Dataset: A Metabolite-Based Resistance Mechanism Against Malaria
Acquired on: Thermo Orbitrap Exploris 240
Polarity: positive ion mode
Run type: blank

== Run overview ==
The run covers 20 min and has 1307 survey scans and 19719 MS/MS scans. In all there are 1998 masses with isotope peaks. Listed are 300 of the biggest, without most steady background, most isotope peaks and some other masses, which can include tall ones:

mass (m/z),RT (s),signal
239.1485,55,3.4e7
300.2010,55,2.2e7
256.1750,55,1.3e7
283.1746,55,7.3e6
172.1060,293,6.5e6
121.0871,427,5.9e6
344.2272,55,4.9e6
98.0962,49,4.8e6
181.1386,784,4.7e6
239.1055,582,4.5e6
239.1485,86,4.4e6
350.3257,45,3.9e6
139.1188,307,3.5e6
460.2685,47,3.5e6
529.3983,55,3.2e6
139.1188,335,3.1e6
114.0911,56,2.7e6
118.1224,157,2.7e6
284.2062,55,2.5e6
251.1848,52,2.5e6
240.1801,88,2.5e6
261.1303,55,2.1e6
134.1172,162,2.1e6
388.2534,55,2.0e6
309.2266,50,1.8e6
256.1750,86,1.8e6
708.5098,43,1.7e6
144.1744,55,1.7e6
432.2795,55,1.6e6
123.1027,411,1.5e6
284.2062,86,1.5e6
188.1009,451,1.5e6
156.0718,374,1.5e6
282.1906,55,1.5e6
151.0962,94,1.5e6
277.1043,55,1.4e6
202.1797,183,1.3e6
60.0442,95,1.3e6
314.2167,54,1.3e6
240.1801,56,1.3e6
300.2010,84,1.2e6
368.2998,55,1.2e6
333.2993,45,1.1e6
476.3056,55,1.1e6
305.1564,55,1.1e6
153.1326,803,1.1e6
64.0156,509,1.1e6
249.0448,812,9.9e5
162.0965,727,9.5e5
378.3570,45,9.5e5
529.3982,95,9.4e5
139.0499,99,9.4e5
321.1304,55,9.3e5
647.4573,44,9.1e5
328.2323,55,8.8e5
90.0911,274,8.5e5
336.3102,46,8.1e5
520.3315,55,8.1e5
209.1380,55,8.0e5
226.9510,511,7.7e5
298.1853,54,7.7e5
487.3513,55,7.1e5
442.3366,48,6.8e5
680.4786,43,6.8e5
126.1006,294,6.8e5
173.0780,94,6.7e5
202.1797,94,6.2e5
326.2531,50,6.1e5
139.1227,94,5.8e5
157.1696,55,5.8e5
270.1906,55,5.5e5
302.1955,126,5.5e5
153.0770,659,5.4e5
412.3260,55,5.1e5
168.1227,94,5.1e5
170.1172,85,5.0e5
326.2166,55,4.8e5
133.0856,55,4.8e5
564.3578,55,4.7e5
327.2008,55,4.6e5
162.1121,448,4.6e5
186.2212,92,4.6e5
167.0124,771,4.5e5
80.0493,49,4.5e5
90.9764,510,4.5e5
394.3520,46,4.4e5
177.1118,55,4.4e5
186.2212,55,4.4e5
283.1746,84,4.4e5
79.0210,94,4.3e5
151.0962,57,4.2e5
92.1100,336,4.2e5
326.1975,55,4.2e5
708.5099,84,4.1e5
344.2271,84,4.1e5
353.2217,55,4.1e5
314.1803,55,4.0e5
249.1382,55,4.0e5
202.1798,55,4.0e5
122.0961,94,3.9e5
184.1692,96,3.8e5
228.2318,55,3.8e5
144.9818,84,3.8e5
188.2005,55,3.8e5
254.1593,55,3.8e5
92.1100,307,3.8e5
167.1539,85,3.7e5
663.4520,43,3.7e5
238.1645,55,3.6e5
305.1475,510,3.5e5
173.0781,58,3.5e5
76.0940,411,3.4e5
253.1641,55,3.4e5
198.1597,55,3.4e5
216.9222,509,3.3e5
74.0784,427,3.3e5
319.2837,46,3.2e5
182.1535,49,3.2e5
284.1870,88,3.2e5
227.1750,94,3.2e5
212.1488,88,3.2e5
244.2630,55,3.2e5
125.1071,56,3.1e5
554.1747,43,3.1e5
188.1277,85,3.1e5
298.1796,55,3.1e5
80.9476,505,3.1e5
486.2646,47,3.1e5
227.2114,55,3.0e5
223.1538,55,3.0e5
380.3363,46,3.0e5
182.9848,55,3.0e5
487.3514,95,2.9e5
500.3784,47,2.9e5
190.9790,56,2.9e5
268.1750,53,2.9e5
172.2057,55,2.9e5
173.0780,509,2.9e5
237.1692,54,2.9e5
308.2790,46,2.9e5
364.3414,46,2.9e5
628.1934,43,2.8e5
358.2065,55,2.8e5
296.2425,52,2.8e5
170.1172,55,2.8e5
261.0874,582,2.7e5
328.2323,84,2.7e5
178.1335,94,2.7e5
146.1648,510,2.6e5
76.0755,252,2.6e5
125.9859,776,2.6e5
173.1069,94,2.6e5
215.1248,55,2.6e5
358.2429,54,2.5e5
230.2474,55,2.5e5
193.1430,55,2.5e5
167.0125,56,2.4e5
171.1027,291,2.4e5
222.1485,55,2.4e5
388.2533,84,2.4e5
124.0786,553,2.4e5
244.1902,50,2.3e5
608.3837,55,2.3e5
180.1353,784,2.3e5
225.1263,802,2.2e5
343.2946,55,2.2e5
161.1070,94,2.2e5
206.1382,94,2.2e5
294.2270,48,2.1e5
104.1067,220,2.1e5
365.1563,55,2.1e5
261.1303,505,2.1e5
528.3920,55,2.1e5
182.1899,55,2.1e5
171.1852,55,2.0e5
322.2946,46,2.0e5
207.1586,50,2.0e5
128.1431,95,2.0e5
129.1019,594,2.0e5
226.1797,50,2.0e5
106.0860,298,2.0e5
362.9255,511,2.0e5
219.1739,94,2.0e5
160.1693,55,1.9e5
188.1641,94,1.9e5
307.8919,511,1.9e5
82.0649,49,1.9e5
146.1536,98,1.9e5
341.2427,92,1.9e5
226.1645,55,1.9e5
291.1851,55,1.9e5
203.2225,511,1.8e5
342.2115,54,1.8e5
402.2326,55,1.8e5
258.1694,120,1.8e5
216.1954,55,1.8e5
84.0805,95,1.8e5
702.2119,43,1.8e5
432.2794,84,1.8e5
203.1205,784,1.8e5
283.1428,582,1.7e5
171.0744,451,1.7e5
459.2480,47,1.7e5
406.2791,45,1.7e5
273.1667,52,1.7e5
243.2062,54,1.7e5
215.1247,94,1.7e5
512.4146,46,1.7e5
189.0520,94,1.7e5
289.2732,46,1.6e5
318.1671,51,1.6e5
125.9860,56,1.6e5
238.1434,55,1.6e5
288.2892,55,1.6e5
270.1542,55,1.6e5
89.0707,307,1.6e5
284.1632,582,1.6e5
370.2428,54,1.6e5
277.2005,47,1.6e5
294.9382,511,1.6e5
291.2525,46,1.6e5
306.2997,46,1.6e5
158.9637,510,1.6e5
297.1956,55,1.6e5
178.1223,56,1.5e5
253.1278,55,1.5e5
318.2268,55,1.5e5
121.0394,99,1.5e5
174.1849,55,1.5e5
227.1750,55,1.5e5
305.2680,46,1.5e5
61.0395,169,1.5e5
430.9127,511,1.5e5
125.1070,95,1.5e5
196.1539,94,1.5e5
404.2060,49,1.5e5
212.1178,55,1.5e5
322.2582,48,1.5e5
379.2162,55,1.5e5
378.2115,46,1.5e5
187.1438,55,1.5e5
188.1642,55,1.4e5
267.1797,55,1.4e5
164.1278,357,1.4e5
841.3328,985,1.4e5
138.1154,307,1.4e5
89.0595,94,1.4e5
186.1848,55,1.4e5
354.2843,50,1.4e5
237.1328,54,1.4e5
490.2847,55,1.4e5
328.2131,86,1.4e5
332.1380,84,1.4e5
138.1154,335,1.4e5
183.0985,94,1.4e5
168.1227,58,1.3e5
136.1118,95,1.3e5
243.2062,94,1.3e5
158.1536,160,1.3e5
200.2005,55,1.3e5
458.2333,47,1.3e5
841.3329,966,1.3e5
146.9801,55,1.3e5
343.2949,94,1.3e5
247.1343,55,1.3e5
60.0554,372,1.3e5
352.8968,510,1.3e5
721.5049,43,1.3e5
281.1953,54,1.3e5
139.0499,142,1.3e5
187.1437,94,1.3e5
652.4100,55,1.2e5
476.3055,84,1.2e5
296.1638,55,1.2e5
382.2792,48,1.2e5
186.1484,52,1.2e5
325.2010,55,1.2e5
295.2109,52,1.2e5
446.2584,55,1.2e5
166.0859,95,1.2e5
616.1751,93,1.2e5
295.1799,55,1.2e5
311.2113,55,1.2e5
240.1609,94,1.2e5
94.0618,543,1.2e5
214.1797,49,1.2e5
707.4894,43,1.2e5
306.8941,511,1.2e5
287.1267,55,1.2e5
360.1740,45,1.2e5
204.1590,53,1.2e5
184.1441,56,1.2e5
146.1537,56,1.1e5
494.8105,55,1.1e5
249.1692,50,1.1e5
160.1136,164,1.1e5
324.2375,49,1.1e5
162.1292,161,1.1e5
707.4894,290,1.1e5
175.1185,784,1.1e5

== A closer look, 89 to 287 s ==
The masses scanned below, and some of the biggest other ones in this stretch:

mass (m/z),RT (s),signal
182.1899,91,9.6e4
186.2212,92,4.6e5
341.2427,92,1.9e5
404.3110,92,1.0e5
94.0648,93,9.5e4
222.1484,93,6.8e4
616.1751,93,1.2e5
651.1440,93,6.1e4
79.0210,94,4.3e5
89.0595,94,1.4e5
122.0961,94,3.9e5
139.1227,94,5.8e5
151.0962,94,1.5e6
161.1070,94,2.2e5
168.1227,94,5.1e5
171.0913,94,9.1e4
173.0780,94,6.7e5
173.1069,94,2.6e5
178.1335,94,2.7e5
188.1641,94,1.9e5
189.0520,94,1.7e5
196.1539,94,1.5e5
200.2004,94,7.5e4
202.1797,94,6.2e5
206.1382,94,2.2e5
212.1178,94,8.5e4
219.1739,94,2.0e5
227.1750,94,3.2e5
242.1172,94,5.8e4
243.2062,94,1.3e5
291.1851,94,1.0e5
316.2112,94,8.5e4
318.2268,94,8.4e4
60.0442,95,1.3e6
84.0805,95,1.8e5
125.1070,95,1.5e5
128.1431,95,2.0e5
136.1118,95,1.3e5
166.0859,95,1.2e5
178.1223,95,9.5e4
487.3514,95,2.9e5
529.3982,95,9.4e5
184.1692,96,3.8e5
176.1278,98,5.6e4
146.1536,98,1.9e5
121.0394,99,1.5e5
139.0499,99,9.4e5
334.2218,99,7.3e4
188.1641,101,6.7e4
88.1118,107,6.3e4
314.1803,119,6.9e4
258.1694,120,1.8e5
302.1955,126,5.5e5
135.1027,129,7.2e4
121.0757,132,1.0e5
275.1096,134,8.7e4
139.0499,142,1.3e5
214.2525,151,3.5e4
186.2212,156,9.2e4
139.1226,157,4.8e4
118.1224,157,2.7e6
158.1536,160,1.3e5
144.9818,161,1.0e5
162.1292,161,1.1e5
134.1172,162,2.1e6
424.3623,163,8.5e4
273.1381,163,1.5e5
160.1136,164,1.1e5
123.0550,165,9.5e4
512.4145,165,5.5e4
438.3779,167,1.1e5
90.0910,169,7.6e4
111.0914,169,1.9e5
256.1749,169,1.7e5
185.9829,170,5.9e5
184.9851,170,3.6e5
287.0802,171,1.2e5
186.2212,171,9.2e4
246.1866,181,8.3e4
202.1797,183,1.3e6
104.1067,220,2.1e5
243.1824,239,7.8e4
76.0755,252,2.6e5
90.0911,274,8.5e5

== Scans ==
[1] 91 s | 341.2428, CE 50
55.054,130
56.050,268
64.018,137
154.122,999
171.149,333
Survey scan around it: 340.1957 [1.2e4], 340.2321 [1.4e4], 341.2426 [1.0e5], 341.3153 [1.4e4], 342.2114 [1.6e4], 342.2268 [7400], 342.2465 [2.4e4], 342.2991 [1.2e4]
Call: Ion formula probably C18H33N2O4+.
Peak assignments: 55.054 C4H7+; 56.050 C3H6N+; 64.018 C4H2N+; 154.122 C9H16NO+; 171.149 C9H19N2O+

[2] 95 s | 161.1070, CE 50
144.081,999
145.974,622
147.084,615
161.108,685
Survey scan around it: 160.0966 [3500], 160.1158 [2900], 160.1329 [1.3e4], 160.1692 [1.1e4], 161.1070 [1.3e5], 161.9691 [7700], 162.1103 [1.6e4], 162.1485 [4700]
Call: Ion C10H13N2+, likely [M+H]+ of C10H12N2; structure open.

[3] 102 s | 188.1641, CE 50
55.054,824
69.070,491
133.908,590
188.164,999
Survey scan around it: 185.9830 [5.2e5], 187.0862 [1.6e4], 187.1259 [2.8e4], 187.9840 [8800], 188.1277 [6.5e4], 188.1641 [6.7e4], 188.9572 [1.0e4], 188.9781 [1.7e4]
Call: Composition C10H22NO2+; not identified further.
Peak assignments: 55.054 C4H7+; 69.070 C5H9+; 188.164 C10H22NO2+ precursor

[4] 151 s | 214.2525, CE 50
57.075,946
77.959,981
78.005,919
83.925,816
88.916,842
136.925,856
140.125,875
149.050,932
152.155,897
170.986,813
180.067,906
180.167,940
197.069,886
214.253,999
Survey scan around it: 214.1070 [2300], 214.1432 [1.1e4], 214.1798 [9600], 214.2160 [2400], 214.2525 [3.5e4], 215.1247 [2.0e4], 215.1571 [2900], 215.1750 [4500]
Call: Ion formula probably C14H32N+. Much of the strong signal is not assigned to this ion.

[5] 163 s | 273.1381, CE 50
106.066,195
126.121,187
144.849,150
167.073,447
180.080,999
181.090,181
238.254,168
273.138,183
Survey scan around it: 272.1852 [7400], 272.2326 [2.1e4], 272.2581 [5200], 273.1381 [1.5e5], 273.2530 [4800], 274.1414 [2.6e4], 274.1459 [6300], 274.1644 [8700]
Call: Ion C19H17N2+, likely [M+H]+ of C19H16N2; structure open.
Peak assignments: 106.066 C7H8N+; 167.073 C12H9N+•; 180.080 C13H10N+; 273.138 C19H17N2+ precursor

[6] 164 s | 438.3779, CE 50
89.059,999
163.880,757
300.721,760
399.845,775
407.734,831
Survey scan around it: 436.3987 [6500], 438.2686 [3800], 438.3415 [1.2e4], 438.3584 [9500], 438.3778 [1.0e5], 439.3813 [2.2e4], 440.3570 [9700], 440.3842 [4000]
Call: Ion formula probably C23H52NO6+. A better scan would help confirm this. Much of the strong signal is not assigned to this ion.

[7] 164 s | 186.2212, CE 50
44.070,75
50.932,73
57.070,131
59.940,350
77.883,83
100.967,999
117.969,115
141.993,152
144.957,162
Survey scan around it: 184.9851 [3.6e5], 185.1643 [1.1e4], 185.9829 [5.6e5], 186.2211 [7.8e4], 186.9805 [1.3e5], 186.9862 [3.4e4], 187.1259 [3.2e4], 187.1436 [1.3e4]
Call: Ion formula probably C12H28N+. A better scan would help confirm this. Much of the strong signal is not assigned to this ion. The spectrum may be mixed.

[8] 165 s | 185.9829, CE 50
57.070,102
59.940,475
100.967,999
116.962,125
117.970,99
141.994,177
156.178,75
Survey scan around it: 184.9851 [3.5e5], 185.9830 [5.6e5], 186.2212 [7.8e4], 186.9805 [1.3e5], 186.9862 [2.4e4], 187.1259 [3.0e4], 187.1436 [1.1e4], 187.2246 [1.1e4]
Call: Likely inorganic or metal-containing ion.

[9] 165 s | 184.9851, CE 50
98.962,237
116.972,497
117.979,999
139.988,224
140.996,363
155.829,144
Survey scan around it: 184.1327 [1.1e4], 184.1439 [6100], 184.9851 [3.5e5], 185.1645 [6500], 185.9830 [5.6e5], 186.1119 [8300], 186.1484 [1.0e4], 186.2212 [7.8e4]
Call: Likely inorganic or metal-containing ion.

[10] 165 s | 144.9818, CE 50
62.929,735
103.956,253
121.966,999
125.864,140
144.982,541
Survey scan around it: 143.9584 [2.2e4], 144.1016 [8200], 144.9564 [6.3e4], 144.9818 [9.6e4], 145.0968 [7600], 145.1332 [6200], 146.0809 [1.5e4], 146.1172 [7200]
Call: Likely inorganic or metal-containing ion.

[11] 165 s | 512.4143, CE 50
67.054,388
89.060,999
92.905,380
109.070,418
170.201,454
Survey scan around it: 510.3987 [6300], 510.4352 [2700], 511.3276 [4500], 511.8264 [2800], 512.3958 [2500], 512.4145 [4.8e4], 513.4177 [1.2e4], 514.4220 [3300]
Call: Ion C26H58NO8+, likely [M+NH4]+ of C26H54O8; structure open. Likely class: Organooxygen compounds. A better scan would help confirm this.
Peak assignments: 67.054 C5H7+; 89.060 C4H9O2+
Ranked candidates for C26H54O8 [M+NH4]+: Dodecylheptaglycol, CCCCCCCCCCCCOCCOCCOCCOCCOCCOCCOCCO: 41%; other: 59%

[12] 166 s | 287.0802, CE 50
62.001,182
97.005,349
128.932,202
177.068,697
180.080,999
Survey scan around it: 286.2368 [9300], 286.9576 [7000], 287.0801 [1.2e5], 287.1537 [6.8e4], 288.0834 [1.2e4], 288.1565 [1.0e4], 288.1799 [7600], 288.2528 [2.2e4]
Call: Ion formula probably C9H21O6P2+. A better scan would help confirm this.
Peak assignments: 97.005 CH6O3P+; 177.068 C7H14O3P+

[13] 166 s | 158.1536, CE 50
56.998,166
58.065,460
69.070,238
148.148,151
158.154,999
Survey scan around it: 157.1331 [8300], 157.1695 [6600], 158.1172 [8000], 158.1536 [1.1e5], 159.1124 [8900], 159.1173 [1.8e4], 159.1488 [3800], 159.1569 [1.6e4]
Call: Ion C9H20NO+, likely [M+H]+ of C9H19NO; structure open.
Peak assignments: 58.065 C3H8N+; 69.070 C5H9+; 158.154 C9H20NO+ precursor
Ranked candidates for C9H19NO [M+H]+: 2,2,6,6-Tetramethyl-4-piperidinol, CC1(C)CC(O)CC(C)(C)N1: 9%; 5-ethyl-1-hydroxy-2,2,3-trimethylpyrrolidine, CCC1CC(C)C(C)(C)N1O: 3%; other: 88%

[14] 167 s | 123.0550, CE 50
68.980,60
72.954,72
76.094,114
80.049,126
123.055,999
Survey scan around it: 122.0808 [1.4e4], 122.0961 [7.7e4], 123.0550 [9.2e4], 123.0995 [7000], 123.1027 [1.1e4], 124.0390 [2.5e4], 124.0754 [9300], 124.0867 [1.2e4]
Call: Ion C6H7N2O+, likely [M+H]+ of C6H6N2O; structure open.

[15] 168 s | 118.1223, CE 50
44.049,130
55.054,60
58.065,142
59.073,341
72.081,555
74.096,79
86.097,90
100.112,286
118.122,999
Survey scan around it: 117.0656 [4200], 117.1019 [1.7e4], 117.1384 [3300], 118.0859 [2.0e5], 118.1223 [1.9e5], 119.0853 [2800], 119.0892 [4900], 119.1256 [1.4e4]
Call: [M+H]+ of C6H15NO; a weak lead is N,N-Diethylethanolamine, CCN(CC)CCO or something close to it. Likely class: Organonitrogen compounds. The spectrum may be mixed.
Peak assignments: 44.049 C2H6N+; 55.054 C4H7+; 58.065 C3H8N+; 72.081 C4H10N+; 74.096 C4H12N+; 86.097 C5H12N+; 100.112 C6H14N+; 118.122 C6H16NO+ precursor
Ranked candidates for C6H15NO [M+H]+: N,N-Diethylethanolamine, CCN(CC)CCO: 45%; other: 55%

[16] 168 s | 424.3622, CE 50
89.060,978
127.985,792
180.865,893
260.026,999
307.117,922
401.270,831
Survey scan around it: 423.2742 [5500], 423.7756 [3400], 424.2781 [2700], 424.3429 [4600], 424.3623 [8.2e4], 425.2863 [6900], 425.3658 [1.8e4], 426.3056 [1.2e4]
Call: Ion formula probably C22H50NO6+. A better scan would help confirm this. Much of the strong signal is not assigned to this ion.

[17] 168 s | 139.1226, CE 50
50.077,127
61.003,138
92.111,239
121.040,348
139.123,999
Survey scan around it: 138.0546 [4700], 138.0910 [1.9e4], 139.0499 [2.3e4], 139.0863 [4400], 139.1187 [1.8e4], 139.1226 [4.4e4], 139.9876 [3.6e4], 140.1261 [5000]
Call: Composition C8H15N2+; not identified further. A better scan would help confirm this. The spectrum may be mixed.

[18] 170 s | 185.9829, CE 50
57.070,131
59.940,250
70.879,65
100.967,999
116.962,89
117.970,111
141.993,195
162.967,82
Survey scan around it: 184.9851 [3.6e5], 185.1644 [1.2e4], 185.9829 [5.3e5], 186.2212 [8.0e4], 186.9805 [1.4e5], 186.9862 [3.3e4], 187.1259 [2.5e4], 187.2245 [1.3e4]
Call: Likely inorganic or metal-containing ion.

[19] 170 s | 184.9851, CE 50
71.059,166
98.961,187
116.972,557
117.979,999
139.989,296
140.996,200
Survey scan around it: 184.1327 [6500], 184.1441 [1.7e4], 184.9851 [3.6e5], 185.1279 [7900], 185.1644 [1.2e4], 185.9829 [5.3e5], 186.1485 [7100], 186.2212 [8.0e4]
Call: Likely inorganic or metal-containing ion.

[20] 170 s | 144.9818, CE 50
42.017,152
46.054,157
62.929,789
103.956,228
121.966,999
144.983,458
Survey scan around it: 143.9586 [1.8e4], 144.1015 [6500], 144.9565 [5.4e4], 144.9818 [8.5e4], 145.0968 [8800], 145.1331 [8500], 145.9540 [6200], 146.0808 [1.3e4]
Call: Likely inorganic or metal-containing ion.

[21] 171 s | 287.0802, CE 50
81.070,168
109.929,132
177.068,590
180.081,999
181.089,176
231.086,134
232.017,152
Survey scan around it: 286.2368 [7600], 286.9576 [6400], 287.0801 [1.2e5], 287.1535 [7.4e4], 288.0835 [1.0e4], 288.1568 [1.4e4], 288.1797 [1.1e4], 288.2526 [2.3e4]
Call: Ion formula probably C9H21O6P2+. A better scan would help confirm this. Much of the strong signal is not assigned to this ion.

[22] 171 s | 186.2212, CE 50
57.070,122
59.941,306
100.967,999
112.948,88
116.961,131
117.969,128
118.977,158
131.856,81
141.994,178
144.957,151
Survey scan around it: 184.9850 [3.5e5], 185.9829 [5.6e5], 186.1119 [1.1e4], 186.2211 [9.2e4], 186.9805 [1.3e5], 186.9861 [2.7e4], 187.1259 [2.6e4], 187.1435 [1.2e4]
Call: Ion formula probably C12H28N+. A better scan would help confirm this. Much of the strong signal is not assigned to this ion. The spectrum may be mixed.

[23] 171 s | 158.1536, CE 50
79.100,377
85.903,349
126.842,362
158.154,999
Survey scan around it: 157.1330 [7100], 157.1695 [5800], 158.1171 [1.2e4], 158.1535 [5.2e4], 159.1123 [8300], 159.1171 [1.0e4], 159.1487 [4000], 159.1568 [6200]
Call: Composition C9H20NO+; not identified further. A better scan would help confirm this. Much of the strong signal is not assigned to this ion.

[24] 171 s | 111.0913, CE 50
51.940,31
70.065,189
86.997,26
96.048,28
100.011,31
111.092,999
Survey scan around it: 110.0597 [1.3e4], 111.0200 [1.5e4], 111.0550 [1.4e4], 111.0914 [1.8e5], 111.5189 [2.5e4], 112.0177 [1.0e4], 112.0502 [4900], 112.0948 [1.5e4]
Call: Ion formula probably C6H11N2+.
Peak assignments: 70.065 C4H8N+; 111.092 C6H11N2+ precursor

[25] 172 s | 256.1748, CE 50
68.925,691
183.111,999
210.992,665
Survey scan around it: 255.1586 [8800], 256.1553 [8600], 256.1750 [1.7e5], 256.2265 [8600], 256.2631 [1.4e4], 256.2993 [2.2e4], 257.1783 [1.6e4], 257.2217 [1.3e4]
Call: Ion formula probably C10H26NO6+. This ion alone may not settle the call.

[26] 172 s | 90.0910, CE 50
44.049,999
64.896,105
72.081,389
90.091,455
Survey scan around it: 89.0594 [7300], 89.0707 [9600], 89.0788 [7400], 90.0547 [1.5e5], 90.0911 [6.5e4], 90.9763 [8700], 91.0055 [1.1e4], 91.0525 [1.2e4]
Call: [M+H]+ of C4H11NO; best candidate, uncertain: Dimethylethanolamine, CN(C)CCO. Likely class: Organonitrogen compounds. A better scan would help confirm this. The spectrum may be mixed.
Peak assignments: 44.049 C2H6N+; 72.081 C4H10N+; 90.091 C4H12NO+ precursor
Ranked candidates for C4H11NO [M+H]+: Dimethylethanolamine, CN(C)CCO: 60%; 2-(ethylamino)ethanol, CCNCCO: 11%; 3-(methylamino)propan-1-ol, CNCCCO: 3%; other: 26%

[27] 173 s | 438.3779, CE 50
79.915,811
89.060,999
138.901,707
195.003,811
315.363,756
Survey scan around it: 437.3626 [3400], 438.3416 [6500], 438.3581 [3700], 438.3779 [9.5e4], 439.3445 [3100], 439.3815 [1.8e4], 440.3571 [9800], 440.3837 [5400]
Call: Ion formula probably C23H52NO6+. A better scan would help confirm this. Much of the strong signal is not assigned to this ion.

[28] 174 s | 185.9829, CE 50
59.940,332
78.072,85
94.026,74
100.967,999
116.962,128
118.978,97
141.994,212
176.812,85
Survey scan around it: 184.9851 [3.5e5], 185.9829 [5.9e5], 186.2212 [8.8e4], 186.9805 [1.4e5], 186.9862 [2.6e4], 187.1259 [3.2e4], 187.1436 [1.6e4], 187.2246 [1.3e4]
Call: Likely inorganic or metal-containing ion.

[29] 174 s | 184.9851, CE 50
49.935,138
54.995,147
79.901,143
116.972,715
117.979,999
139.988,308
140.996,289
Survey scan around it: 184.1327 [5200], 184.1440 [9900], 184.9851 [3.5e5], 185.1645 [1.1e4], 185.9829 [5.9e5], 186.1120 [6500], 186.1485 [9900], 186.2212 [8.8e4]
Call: Likely inorganic or metal-containing ion.

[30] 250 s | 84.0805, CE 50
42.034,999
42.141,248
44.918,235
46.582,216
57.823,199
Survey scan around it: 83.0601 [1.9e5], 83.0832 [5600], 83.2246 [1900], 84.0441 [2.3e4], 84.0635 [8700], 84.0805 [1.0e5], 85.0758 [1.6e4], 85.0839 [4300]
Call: Ion formula probably C5H10N+. Possibly formed in the source.
Peak assignments: 42.034 C2H4N+

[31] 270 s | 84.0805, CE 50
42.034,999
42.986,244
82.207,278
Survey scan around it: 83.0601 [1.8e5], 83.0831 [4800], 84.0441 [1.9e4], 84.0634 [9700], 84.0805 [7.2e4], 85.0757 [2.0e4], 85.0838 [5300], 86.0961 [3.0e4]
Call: Composition C5H10N+; not identified further. A better scan would help confirm this.
Peak assignments: 42.034 C2H4N+
Ranked candidates for C5H9N [M+H]+: Isovaleronitrile, CC(C)CC#N: 7%; Pentanenitrile, CCCCC#N: 4%; other: 89%

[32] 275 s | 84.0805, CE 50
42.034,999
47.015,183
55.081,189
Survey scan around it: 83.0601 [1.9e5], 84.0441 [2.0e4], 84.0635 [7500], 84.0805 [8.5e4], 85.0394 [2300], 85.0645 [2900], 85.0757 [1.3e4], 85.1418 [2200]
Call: Composition C5H10N+; not identified further. Possibly formed in the source.
Peak assignments: 42.034 C2H4N+

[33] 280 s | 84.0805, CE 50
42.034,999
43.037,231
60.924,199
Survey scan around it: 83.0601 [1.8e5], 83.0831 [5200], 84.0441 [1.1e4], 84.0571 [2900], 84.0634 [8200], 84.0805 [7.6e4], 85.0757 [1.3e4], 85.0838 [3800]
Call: Composition C5H10N+; not identified further. Possibly formed in the source.
Peak assignments: 42.034 C2H4N+

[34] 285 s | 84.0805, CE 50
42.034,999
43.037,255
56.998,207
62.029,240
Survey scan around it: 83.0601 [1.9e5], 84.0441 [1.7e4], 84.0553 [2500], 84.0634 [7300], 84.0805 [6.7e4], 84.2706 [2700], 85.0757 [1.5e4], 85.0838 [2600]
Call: Composition C5H10N+; not identified further. Possibly formed in the source.
Peak assignments: 42.034 C2H4N+

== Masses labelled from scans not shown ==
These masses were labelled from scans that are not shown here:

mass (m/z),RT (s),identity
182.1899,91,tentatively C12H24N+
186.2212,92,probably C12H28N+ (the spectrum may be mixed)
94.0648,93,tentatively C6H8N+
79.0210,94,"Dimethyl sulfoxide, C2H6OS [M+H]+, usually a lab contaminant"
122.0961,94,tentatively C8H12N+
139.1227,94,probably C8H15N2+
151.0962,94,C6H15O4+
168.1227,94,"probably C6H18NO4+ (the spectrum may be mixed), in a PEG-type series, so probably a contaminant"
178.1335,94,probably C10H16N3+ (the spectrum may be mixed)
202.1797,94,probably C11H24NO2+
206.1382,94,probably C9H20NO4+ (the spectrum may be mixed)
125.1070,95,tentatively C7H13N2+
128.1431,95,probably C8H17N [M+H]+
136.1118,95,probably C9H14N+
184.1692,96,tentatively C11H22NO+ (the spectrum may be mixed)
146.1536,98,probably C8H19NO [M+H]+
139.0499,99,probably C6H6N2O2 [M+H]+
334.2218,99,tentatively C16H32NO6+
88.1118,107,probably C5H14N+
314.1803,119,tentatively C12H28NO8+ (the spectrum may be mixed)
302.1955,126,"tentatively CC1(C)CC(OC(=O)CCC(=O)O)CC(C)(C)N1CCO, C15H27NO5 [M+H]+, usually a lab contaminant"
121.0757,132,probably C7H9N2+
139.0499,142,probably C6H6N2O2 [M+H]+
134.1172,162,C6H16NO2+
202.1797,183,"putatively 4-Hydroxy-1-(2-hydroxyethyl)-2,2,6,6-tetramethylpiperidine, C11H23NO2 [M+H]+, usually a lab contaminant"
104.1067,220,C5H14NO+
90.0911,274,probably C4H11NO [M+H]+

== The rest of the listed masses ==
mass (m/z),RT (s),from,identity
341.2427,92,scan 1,tentatively C18H33N2O4+
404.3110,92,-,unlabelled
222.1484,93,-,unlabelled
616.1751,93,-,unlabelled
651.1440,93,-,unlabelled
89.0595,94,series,"probably a PEG-type polymer or detergent, in a series 44.026 Da apart in neutral mass"
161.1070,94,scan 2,probably C10H12N2 [M+H]+
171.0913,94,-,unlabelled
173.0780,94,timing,probably [M+Na]+ of the molecule that gives 151.0962 (C6H14O4)
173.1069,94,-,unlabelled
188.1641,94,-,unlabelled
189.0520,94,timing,probably [M+K]+ of the molecule that gives 151.0962 (C6H14O4)
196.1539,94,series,"probably a PEG-type polymer or detergent, in a series 44.026 Da apart in neutral mass"
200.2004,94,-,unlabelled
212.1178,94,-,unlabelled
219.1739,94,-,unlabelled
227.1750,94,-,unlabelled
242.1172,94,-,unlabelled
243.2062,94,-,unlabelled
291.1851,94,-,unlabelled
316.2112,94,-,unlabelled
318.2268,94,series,"probably a PEG-type polymer or detergent, in a series 44.026 Da apart in neutral mass"
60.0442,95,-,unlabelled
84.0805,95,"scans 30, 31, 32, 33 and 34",tentatively C5H10N+
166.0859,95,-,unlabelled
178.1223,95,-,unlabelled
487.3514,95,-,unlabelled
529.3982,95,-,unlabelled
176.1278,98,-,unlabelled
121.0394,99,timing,probably [M+H-H2O]+ of the molecule that gives 139.0499 (C6H6N2O2)
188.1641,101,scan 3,C10H22NO2+
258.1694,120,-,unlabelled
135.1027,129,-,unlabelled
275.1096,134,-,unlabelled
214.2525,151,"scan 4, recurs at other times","tentatively C14H32N+ (the spectrum may be mixed) (perhaps background, or a peak's tail)"
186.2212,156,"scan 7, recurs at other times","tentatively C12H28N+ (the spectrum may be mixed) (perhaps background, or a peak's tail)"
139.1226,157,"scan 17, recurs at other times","probably C8H15N2+ (the spectrum may be mixed) (perhaps background, or a peak's tail)"
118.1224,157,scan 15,"tentatively N,N-Diethylethanolamine or an isomer, C6H15NO [M+H]+ (the spectrum may be mixed), usually a lab contaminant"
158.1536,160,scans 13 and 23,probably C9H19NO [M+H]+
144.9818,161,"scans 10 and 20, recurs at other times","probably an inorganic or metal-containing ion (perhaps background, or a peak's tail)"
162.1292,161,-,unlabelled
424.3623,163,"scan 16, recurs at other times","tentatively C22H50NO6+ (the spectrum may be mixed) (perhaps background, or a peak's tail)"
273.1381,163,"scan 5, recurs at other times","probably C19H16N2 [M+H]+ (perhaps background, or a peak's tail)"
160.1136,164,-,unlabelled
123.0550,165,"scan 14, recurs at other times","probably C6H6N2O [M+H]+ (perhaps background, or a peak's tail)"
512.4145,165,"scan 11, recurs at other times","probably C26H54O8 [M+NH4]+ (perhaps background, or a peak's tail)"
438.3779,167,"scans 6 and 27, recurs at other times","tentatively C23H52NO6+ (the spectrum may be mixed) (perhaps background, or a peak's tail)"
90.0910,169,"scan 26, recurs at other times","tentatively Dimethylethanolamine, C4H11NO [M+H]+ (the spectrum may be mixed) (perhaps background, or a peak's tail)"
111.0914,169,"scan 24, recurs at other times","tentatively C6H11N2+ (perhaps background, or a peak's tail)"
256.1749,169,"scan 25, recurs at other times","tentatively C10H26NO6+ (perhaps background, or a peak's tail)"
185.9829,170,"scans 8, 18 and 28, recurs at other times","probably an inorganic or metal-containing ion (perhaps background, or a peak's tail)"
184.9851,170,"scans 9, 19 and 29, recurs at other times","probably an inorganic or metal-containing ion (perhaps background, or a peak's tail)"
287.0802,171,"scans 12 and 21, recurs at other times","tentatively C9H21O6P2+ (perhaps background, or a peak's tail)"
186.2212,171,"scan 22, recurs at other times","tentatively C12H28N+ (the spectrum may be mixed) (perhaps background, or a peak's tail)"
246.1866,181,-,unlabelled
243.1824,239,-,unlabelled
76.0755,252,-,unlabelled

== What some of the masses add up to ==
- At 94 s, 3 masses probably come from one molecule, C6H14O4: 151.0962 [M+H]+, 173.0780 [M+Na]+ and 189.0520 [M+K]+.
- At 99 s, 2 masses probably come from one molecule, C6H6N2O2: 139.0499 [M+H]+ and 121.0394 [M+H-H2O]+.